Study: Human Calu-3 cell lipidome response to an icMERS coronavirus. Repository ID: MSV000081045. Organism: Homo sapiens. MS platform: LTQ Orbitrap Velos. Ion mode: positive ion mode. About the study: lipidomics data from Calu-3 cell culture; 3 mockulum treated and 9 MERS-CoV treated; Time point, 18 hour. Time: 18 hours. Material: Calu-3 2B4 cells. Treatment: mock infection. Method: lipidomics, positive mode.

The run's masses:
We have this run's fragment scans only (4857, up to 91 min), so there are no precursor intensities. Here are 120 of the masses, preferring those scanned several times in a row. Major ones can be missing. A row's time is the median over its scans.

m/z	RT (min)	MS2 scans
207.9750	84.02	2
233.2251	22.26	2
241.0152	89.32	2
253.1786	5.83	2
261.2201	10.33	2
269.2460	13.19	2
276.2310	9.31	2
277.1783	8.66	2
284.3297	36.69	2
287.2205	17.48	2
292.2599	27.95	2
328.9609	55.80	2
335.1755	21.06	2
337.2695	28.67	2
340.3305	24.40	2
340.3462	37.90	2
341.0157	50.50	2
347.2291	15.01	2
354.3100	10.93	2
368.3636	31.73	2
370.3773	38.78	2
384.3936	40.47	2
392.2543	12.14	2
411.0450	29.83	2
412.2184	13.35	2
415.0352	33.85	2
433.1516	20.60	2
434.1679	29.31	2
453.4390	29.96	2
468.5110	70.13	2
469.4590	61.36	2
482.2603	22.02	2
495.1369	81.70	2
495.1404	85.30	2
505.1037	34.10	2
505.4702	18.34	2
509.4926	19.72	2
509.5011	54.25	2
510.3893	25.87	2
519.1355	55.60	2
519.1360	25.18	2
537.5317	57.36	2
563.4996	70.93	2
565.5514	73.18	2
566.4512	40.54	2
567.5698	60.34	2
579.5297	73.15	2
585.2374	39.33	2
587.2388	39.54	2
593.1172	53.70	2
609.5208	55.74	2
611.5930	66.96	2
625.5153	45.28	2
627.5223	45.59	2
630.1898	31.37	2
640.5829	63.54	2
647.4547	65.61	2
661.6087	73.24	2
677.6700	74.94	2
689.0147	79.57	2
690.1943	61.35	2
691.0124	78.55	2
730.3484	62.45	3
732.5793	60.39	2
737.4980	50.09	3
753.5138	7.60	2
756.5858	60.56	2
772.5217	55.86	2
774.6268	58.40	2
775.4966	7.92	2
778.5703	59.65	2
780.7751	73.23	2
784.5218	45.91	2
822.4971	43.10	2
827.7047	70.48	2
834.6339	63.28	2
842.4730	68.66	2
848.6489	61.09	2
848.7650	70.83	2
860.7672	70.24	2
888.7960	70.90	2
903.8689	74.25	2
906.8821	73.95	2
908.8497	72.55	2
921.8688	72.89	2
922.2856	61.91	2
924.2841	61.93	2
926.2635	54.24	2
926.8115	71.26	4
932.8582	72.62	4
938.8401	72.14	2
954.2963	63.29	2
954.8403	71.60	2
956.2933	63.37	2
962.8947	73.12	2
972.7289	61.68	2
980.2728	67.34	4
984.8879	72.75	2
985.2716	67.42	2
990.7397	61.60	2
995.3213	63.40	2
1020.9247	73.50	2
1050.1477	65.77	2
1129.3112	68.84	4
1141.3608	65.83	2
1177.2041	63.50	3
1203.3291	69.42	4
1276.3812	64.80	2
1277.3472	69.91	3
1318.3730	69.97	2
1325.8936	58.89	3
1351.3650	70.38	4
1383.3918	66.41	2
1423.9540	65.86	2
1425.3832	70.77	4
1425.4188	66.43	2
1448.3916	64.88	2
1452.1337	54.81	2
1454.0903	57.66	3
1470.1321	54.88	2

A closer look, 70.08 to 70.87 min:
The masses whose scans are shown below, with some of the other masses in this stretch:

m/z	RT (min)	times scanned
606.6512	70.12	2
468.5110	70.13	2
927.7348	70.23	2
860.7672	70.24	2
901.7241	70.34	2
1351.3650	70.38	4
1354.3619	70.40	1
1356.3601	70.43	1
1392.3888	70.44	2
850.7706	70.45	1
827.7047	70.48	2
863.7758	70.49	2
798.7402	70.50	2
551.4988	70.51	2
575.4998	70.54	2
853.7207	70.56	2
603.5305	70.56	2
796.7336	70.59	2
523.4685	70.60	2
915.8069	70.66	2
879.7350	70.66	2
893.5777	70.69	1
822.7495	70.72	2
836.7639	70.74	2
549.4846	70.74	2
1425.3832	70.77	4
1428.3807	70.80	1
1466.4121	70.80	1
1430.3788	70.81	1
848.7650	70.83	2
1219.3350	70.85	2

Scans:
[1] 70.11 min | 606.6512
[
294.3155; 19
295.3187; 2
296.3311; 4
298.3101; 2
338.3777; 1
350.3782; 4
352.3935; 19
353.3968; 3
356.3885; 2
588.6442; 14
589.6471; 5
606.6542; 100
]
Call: Best ion formula, uncertain: C41H84NO+. (p = 0.61).
Structure candidates for C41H83NO [M+H]+, most likely first:
  CCCCCCCCC=CCCCCCCCC[N+](C)([O-])CCCCCCCCCCCCCCCCCCCCCC (in silico): 0.19
  not listed: 0.81
Assigned peaks:
  294.3155 C20H40N+
  296.3311 C20H42N+
  298.3101 C19H40NO+
  338.3777 C23H48N+
  350.3782 C24H48N+
  352.3935 C24H50N+
  356.3885 C23H50NO+
  588.6442 C41H82N+
  606.6542 C41H84NO+ (precursor)

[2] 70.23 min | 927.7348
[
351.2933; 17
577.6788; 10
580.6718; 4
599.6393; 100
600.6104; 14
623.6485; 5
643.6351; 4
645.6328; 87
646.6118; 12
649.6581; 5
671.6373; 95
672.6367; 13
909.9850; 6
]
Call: Ion formula C59H100NaO6+; adduct and structure open. A better scan would help confirm this.

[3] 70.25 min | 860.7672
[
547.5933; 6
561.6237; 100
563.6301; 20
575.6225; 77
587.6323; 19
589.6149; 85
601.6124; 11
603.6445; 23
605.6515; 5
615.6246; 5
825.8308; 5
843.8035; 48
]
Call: Ion formula C54H102NO6+; adduct and structure open. A better scan would help confirm this.

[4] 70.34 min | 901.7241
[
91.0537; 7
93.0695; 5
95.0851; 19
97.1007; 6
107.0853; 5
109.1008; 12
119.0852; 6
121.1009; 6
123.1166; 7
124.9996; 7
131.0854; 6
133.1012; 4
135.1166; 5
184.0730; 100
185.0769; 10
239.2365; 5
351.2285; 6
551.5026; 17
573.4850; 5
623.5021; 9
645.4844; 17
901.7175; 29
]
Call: Fragments with one fitting formula: 131.0854 C10H11+, 123.1166 C9H15+, 121.1009 C9H13+, 119.0852 C9H11+, 109.1008 C8H13+, 97.1007 C7H13+, 95.0851 C7H11+, 93.0695 C7H9+, 91.0537 C7H7+. No confident formula. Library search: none.

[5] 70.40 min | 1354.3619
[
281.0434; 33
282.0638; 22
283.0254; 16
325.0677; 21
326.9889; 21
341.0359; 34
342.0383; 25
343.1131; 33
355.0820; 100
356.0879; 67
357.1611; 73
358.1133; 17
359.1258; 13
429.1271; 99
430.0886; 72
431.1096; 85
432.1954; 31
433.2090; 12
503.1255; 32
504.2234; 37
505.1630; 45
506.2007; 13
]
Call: Reads as siloxane background ion. A better scan would help confirm this. (p = 0.93)

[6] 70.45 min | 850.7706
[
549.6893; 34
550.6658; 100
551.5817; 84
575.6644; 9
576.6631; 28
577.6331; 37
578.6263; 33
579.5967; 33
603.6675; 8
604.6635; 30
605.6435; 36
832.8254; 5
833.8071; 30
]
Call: Best ion formula, uncertain: C53H102NO6+. The selected precursor is its M+2 isotope peak.

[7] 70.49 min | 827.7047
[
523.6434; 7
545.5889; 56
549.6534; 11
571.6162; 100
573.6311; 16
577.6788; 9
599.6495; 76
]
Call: Ion C51H96NaO6+, likely [M+Na]+ of C51H96O6; structure open. (p = 0.92). Likely class: Glycerolipids. A better scan would help confirm this.
Assigned peaks:
  573.6311 C41H81+
  599.6495 C43H83+

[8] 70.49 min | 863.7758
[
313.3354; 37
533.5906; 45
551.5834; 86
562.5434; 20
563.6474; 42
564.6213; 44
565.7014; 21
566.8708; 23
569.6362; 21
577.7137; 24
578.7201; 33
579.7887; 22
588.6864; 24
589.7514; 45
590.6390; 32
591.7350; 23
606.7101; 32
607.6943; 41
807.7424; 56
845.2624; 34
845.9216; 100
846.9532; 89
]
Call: Best ion formula, uncertain: C53H103N2O6+. This ion alone may not settle the call.

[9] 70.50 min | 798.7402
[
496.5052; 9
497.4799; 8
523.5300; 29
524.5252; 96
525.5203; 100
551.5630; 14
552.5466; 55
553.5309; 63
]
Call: Best ion formula, uncertain: C49H98NO6+. The selected precursor is its M+2 isotope peak.

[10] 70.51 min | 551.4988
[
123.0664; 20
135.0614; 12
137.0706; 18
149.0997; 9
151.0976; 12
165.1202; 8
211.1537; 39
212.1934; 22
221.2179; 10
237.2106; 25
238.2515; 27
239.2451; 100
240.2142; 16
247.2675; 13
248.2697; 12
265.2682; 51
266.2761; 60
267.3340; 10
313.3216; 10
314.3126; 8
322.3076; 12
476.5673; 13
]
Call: Best ion formula, uncertain: C35H67O4+. A better scan would help confirm this.

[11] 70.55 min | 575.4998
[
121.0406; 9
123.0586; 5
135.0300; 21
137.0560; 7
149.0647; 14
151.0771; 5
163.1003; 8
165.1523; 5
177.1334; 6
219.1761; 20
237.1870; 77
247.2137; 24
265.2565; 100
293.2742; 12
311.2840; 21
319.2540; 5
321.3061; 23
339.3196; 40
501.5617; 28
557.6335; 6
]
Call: Best ion formula, uncertain: C37H67O4+. A better scan would help confirm this. Some main peaks are unassigned, so the spectrum may be mixed.

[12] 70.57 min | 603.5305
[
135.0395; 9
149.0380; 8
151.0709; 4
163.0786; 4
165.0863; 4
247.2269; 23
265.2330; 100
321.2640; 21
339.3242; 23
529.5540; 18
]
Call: Best ion formula, uncertain: C39H71O4+.

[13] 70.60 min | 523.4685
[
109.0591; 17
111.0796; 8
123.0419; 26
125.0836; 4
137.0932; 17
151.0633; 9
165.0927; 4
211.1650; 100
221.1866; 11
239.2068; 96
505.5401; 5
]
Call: Ion formula C33H63O4+; adduct and structure open. A better scan would help confirm this.

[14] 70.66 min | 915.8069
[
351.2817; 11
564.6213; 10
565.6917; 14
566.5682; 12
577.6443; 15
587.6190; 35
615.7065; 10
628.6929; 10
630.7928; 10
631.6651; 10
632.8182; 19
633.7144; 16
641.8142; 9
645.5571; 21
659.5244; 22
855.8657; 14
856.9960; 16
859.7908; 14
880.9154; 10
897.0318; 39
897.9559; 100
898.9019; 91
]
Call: Best ion formula, uncertain: C57H107N2O6+. This ion alone may not settle the call.

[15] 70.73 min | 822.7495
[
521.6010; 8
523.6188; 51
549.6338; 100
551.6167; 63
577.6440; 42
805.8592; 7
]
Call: Best ion formula, uncertain: C51H100NO6+. A better scan would help confirm this.

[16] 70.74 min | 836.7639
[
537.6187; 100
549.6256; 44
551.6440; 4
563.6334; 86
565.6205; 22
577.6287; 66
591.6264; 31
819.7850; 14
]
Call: Ion formula C52H102NO6+; adduct and structure open. A better scan would help confirm this.

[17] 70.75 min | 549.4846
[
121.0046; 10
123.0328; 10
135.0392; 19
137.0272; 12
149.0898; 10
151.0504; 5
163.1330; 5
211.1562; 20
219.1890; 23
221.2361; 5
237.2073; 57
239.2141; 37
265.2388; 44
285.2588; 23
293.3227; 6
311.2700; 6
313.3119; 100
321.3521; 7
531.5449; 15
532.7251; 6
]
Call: Ion formula C35H65O4+; adduct and structure open. A better scan would help confirm this.

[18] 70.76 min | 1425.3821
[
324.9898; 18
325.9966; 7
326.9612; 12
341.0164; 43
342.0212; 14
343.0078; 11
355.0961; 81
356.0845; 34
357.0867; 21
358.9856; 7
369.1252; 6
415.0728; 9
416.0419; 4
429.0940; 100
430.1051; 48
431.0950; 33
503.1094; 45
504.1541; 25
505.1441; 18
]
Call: Reads as siloxane background ion. A better scan would help confirm this. (p = 0.93)

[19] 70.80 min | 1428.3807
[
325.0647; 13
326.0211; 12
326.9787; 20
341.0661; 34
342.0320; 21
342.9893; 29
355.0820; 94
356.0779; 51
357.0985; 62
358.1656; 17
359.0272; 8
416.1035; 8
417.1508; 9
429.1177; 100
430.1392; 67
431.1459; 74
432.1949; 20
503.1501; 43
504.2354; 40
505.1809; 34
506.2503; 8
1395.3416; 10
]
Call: Reads as siloxane background ion. A better scan would help confirm this. (p = 0.93)

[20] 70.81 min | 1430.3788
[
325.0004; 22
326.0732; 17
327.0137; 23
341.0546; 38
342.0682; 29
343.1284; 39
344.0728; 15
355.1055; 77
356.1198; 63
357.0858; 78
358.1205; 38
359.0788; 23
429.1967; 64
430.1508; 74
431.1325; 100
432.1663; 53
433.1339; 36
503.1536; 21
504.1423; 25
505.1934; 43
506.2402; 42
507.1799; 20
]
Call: Reads as siloxane background ion. A better scan would help confirm this. (p = 0.93)

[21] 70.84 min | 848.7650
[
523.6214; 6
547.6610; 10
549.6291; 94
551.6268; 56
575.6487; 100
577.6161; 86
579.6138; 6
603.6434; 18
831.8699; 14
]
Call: Best ion formula, uncertain: C53H102NO6+. (p = 0.64).
Assigned peaks:
  575.6487 C41H83+
  603.6434 C42H83O+

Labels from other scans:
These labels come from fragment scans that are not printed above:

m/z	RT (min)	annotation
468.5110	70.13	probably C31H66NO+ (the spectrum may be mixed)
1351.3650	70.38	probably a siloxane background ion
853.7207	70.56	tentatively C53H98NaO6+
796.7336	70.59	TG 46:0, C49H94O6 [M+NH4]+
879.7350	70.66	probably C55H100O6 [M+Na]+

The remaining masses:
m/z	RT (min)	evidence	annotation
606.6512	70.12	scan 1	tentatively C41H84NO+
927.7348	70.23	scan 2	probably C59H100NaO6+
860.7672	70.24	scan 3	probably C54H102NO6+
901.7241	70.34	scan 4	no label
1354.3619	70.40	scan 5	probably a siloxane background ion
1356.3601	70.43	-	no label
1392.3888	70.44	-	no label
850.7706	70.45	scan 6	perhaps an isotope peak of C53H102NO6+
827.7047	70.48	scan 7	probably C51H96O6 [M+Na]+
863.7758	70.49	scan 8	tentatively C53H103N2O6+
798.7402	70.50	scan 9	perhaps an isotope peak of C49H98NO6+
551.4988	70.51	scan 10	tentatively C35H67O4+
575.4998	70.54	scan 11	tentatively C37H67O4+ (the spectrum may be mixed)
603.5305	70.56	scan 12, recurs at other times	tentatively C39H71O4+ (perhaps background, or a peak's tail)
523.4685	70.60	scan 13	probably C33H63O4+
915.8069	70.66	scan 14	tentatively C57H107N2O6+
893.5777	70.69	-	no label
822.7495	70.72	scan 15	tentatively C51H100NO6+
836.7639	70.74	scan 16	probably C52H102NO6+
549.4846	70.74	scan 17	probably C35H65O4+
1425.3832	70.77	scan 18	probably a siloxane background ion
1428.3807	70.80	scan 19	probably a siloxane background ion
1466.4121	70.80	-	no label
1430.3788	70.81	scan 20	probably a siloxane background ion
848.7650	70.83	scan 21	tentatively C53H102NO6+
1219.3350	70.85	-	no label